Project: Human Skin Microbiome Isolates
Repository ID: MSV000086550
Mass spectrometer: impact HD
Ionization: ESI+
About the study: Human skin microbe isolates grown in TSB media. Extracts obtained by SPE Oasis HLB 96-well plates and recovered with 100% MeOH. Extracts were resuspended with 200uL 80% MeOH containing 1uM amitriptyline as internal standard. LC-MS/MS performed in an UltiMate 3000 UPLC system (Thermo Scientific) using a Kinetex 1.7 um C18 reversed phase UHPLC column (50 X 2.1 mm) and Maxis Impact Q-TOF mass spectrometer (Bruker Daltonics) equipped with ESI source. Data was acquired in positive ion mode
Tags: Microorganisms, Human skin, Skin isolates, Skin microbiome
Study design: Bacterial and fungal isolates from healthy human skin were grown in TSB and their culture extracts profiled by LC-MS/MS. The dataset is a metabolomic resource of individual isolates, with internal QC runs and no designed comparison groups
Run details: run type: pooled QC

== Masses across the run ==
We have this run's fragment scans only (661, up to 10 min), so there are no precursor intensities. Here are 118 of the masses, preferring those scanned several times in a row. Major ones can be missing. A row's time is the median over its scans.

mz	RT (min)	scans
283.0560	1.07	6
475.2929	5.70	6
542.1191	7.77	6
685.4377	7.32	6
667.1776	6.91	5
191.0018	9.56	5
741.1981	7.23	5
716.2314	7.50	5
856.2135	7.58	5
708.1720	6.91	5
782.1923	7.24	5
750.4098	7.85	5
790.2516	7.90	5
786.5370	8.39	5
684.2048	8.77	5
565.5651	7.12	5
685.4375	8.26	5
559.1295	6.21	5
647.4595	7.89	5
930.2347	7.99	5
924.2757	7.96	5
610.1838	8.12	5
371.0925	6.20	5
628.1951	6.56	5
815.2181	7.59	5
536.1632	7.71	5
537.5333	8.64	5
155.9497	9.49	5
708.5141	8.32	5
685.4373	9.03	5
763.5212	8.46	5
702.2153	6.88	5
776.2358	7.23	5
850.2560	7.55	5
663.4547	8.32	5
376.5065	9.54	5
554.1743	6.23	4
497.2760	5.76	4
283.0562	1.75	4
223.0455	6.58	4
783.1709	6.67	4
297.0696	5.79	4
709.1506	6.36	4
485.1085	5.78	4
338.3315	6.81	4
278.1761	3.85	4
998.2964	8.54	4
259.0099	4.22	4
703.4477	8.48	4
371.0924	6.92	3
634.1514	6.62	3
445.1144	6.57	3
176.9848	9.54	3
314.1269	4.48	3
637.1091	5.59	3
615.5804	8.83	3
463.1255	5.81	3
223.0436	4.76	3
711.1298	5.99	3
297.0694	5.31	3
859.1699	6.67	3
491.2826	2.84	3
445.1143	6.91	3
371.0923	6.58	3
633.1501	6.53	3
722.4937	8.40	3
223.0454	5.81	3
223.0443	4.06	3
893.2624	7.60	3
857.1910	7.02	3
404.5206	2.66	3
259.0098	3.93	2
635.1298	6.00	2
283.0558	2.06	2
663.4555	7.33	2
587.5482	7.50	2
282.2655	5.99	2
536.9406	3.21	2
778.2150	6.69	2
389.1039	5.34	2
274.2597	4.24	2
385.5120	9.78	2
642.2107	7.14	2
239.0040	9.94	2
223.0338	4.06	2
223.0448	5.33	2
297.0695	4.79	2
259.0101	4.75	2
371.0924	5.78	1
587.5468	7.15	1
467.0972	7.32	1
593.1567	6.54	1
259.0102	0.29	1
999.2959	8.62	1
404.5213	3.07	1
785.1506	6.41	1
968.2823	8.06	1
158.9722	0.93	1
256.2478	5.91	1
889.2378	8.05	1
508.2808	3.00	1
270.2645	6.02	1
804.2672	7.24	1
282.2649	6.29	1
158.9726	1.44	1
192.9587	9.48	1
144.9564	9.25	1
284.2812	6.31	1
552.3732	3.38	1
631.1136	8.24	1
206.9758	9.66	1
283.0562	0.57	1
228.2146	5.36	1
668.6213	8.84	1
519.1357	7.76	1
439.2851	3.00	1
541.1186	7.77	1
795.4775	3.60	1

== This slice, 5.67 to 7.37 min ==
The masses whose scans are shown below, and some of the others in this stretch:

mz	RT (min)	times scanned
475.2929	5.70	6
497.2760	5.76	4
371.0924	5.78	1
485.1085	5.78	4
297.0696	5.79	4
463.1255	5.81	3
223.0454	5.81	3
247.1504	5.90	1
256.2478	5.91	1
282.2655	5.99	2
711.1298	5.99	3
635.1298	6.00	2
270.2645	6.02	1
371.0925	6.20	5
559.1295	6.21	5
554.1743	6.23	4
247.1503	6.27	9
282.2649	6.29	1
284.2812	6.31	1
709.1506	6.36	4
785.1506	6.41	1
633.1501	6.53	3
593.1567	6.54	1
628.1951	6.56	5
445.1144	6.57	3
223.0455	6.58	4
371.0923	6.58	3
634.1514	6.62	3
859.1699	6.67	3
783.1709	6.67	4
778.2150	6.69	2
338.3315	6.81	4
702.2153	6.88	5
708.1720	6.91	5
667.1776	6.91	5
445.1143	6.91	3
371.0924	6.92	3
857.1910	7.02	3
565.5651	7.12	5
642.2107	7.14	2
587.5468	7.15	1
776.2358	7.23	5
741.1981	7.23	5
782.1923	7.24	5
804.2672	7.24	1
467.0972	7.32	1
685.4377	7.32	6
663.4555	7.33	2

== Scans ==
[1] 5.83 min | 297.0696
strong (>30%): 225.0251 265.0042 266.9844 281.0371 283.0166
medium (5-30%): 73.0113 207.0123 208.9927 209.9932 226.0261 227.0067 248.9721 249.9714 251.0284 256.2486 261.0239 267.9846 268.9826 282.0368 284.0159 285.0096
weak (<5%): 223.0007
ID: Likely metal adduct ion.

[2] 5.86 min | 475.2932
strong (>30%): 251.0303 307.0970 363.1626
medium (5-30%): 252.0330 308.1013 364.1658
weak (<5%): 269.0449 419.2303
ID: Ion formula probably C26H35N8O+. Another ion of the same compound would help confirm this. Much of the strong signal is not assigned to this ion.

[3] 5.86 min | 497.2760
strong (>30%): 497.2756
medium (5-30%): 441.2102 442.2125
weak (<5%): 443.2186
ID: Ion formula probably C27H37N4O5+. A better scan would help confirm this.

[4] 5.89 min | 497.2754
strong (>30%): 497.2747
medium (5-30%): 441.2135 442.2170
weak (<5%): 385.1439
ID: Ion formula probably C27H37N4O5+. A better scan would help confirm this.
Peak assignments:
- m/z 441.2135 C23H29N4O5+ (C4H8 lost)
- m/z 497.2747 C27H37N4O5+ precursor

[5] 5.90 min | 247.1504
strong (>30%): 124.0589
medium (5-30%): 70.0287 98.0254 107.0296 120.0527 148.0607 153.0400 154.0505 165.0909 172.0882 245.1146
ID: Unknown.

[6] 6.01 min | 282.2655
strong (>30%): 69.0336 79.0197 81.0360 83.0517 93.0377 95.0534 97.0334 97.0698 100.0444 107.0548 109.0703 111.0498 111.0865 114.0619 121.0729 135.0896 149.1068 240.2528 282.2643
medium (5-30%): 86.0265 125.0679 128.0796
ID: Fragments with one fitting formula: 69.0336 C4H5O+.

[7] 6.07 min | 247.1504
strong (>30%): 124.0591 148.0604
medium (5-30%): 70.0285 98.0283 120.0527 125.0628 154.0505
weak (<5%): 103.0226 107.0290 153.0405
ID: No annotation.

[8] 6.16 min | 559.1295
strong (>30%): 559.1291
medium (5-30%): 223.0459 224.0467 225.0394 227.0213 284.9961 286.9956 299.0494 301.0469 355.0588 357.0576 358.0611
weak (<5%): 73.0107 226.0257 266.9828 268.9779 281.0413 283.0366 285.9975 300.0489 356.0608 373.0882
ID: Ion formula probably C26H25ClN6NaO3S+. A better scan would help confirm this.
Structure candidates for C26H25ClN6O3S [M+Na]+, most likely first:
- 0.08 N#CCCN(C1CCCC1)S(=O)(=O)c1ccc(Nc2ncc3c(n2)-c2ccc(Cl)cc2NC(=O)C3)cc1
- 0.03 [C-]#[N+]CCN(C1CCCC1)S(=O)(=O)c1ccc(Nc2ncc3c(n2)-c2ccc(Cl)cc2NC(=O)C3)cc1
- 0.89 something else
Peak assignments:
- m/z 73.0107 C3H5S+
- m/z 225.0394 C8H11ClN2NaO2+
- m/z 559.1291 C26H25ClN6NaO3S+ precursor

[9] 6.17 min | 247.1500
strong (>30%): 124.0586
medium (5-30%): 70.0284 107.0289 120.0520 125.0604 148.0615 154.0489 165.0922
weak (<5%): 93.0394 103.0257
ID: Unassigned.

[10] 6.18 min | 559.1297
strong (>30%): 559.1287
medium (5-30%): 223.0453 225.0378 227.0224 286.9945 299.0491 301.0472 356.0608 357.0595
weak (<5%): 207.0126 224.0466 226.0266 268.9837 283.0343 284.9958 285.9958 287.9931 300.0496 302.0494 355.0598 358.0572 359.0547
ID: Ion formula probably C26H25ClN6NaO3S+. A better scan would help confirm this.
Structure candidates for C26H25ClN6O3S [M+Na]+, most likely first:
- 0.08 N#CCCN(C1CCCC1)S(=O)(=O)c1ccc(Nc2ncc3c(n2)-c2ccc(Cl)cc2NC(=O)C3)cc1
- 0.03 [C-]#[N+]CCN(C1CCCC1)S(=O)(=O)c1ccc(Nc2ncc3c(n2)-c2ccc(Cl)cc2NC(=O)C3)cc1
- 0.89 something else
Peak assignments:
- m/z 223.0453 C14H9NS+•
- m/z 286.9945 C10H5ClN4NaO3+
- m/z 559.1287 C26H25ClN6NaO3S+ precursor

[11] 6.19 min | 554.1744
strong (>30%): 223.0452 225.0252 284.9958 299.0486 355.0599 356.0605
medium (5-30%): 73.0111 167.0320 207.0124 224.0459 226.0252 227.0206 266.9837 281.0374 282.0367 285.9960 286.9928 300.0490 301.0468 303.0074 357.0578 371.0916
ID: Ion formula probably C26H29ClN7O3S+. Another ion of the same compound would help confirm this.
Peak assignments:
- m/z 73.0111 C3H5S+
- m/z 225.0252 C10H10ClN2S+
- m/z 286.9928 C15H8ClO2S+

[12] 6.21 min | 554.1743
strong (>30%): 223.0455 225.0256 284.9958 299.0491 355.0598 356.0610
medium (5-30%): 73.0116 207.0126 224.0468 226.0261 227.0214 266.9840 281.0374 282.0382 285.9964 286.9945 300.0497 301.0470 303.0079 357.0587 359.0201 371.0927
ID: Ion formula probably C26H29ClN7O3S+. Another ion of the same compound would help confirm this.
Peak assignments:
- m/z 73.0116 C3H5S+
- m/z 225.0256 C10H10ClN2S+
- m/z 227.0214 C9H8ClN2O3+

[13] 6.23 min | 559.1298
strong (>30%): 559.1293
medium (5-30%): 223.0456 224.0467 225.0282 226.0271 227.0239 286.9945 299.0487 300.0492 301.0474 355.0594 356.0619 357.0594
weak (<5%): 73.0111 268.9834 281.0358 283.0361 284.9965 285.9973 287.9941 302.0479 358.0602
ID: Ion formula probably C26H25ClN6NaO3S+. A better scan would help confirm this.
Structure candidates for C26H25ClN6O3S [M+Na]+, most likely first:
- 0.08 N#CCCN(C1CCCC1)S(=O)(=O)c1ccc(Nc2ncc3c(n2)-c2ccc(Cl)cc2NC(=O)C3)cc1
- 0.03 [C-]#[N+]CCN(C1CCCC1)S(=O)(=O)c1ccc(Nc2ncc3c(n2)-c2ccc(Cl)cc2NC(=O)C3)cc1
- 0.89 something else
Peak assignments:
- m/z 73.0111 C3H5S+
- m/z 285.9973 C9H4ClN6NaO2+•
- m/z 286.9945 C10H5ClN4NaO3+
- m/z 356.0619 C18H15ClN3OS+
- m/z 559.1293 C26H25ClN6NaO3S+ precursor

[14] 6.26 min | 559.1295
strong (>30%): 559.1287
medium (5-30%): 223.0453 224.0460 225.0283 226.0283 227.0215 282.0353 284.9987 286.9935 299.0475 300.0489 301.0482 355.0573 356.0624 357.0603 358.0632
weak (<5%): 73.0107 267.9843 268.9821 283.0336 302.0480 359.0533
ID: Ion formula probably C26H25ClN6NaO3S+. A better scan would help confirm this.
Structure candidates for C26H25ClN6O3S [M+Na]+, most likely first:
- 0.08 N#CCCN(C1CCCC1)S(=O)(=O)c1ccc(Nc2ncc3c(n2)-c2ccc(Cl)cc2NC(=O)C3)cc1
- 0.03 [C-]#[N+]CCN(C1CCCC1)S(=O)(=O)c1ccc(Nc2ncc3c(n2)-c2ccc(Cl)cc2NC(=O)C3)cc1
- 0.89 something else
Peak assignments:
- m/z 73.0107 C3H5S+
- m/z 223.0453 C14H9NS+•
- m/z 356.0624 C18H15ClN3OS+
- m/z 559.1287 C26H25ClN6NaO3S+ precursor

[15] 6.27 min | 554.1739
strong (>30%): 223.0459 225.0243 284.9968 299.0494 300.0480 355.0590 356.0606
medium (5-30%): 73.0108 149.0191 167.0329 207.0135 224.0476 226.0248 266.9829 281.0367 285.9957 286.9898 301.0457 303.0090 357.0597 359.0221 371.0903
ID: Ion formula probably C26H29ClN7O3S+. Another ion of the same compound would help confirm this.
Peak assignments:
- m/z 73.0108 C3H5S+
- m/z 149.0191 C6H10ClS+
- m/z 225.0243 C10H10ClN2S+
- m/z 300.0480 C19H10NOS+
- m/z 301.0457 C17H14ClOS+
- m/z 355.0590 C17H12ClN4O3+ (C9H17N3S lost)
- m/z 357.0597 C19H16ClNO2S+•
- m/z 371.0903 C18H16ClN4O3+ (C8H13N3S lost)

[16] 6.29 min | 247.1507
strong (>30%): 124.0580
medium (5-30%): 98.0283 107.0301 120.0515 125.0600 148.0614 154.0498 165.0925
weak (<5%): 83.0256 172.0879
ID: Unknown.

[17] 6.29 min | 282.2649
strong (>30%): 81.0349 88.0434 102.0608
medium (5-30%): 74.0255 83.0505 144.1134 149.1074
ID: Unknown.

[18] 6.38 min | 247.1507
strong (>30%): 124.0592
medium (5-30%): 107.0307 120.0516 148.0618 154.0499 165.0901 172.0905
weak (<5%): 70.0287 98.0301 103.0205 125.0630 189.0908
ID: No confident match or formula.

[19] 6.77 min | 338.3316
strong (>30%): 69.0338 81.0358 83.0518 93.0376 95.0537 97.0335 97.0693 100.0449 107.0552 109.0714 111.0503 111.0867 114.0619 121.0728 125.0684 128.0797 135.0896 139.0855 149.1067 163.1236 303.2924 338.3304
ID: Fragments with one fitting formula: 69.0338 C4H5O+.

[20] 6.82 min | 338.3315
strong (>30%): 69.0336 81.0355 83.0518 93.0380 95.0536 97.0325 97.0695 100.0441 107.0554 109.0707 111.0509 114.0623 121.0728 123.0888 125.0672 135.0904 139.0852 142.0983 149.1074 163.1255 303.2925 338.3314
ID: Fragments with one fitting formula: 69.0336 C4H5O+.

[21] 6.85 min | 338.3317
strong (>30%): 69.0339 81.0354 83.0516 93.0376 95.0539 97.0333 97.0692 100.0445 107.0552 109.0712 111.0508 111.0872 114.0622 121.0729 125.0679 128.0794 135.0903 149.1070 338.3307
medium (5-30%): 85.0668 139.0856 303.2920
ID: Fragments with one fitting formula: 69.0339 C4H5O+.

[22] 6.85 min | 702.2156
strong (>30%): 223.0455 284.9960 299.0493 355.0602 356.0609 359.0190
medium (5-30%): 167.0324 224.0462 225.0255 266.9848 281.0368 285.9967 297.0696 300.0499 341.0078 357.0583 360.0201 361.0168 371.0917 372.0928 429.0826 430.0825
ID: Ranked ion formulas (unconfirmed): C32H36N3O15+ 0.32.

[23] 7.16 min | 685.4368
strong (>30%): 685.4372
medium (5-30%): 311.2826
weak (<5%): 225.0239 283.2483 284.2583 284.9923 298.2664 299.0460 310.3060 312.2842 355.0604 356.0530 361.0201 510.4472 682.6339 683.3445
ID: Ion formula probably C37H67O7P2+. A better scan would help confirm this.

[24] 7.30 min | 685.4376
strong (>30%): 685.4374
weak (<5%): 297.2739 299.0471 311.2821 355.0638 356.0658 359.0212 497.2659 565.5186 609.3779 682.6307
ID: Ion formula probably C37H67O7P2+. A better scan would help confirm this.

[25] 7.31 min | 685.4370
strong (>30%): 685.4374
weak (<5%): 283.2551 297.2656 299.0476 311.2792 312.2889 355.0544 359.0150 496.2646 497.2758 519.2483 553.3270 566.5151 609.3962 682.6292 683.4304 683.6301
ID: Ion formula probably C37H67O7P2+. A better scan would help confirm this.

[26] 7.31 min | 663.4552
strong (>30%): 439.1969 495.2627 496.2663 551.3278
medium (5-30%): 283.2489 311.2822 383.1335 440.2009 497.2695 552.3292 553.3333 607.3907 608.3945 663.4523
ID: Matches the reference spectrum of Tris(2,4-di-tert-butylphenyl)phosphate. Formula C42H63O4P, ion [M+H]+, structure CC(C)(C)c1ccc(OP(=O)(Oc2ccc(C(C)(C)C)cc2C(C)(C)C)Oc2ccc(C(C)(C)C)cc2C(C)(C)C)c(C(C)(C)C)c1.
Peak assignments:
- m/z 551.3278 C34H48O4P+ (C8H16 lost)
- m/z 607.3907 C38H56O4P+ (C4H8 lost)
- m/z 663.4523 C42H64O4P+ precursor

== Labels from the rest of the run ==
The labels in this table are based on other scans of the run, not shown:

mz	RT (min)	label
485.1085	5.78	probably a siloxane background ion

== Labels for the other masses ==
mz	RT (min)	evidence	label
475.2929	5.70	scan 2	tentatively C26H35N8O+ (the spectrum may be mixed)
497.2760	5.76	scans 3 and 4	tentatively C27H37N4O5+
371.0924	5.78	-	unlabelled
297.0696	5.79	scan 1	probably a metal adduct ion
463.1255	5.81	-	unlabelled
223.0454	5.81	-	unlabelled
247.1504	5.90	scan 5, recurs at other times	unlabelled (perhaps background, or a peak's tail)
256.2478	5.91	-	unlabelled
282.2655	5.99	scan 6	unlabelled
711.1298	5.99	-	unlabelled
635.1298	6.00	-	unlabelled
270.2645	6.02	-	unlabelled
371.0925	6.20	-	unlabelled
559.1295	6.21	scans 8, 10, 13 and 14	tentatively C26H25ClN6NaO3S+
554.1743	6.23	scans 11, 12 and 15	tentatively C26H29ClN7O3S+
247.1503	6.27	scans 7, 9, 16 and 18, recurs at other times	unlabelled (perhaps background, or a peak's tail)
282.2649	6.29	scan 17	unlabelled
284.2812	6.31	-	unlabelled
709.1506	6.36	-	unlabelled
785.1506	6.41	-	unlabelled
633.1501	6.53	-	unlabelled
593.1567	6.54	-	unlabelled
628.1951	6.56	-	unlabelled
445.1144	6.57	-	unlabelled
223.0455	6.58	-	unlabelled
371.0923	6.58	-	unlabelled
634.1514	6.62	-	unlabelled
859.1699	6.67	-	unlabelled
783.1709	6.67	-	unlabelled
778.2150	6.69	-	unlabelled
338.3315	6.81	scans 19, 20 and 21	unlabelled
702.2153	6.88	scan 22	unlabelled
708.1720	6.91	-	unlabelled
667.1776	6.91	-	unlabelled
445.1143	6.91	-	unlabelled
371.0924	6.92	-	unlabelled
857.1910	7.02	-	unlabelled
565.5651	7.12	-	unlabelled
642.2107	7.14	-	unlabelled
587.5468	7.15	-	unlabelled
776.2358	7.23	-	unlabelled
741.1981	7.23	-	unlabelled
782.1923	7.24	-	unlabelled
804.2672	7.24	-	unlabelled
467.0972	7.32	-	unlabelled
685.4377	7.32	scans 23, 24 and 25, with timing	tentatively C37H67O7P2+, though it may just be [M+Na]+ of the molecule that gives 663.4555 (putatively Tris(2,4-di-tert-butylphenyl)phosphate), usually a lab contaminant
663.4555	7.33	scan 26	putatively Tris(2,4-di-tert-butylphenyl)phosphate, C42H63O4P [M+H]+, usually a lab contaminant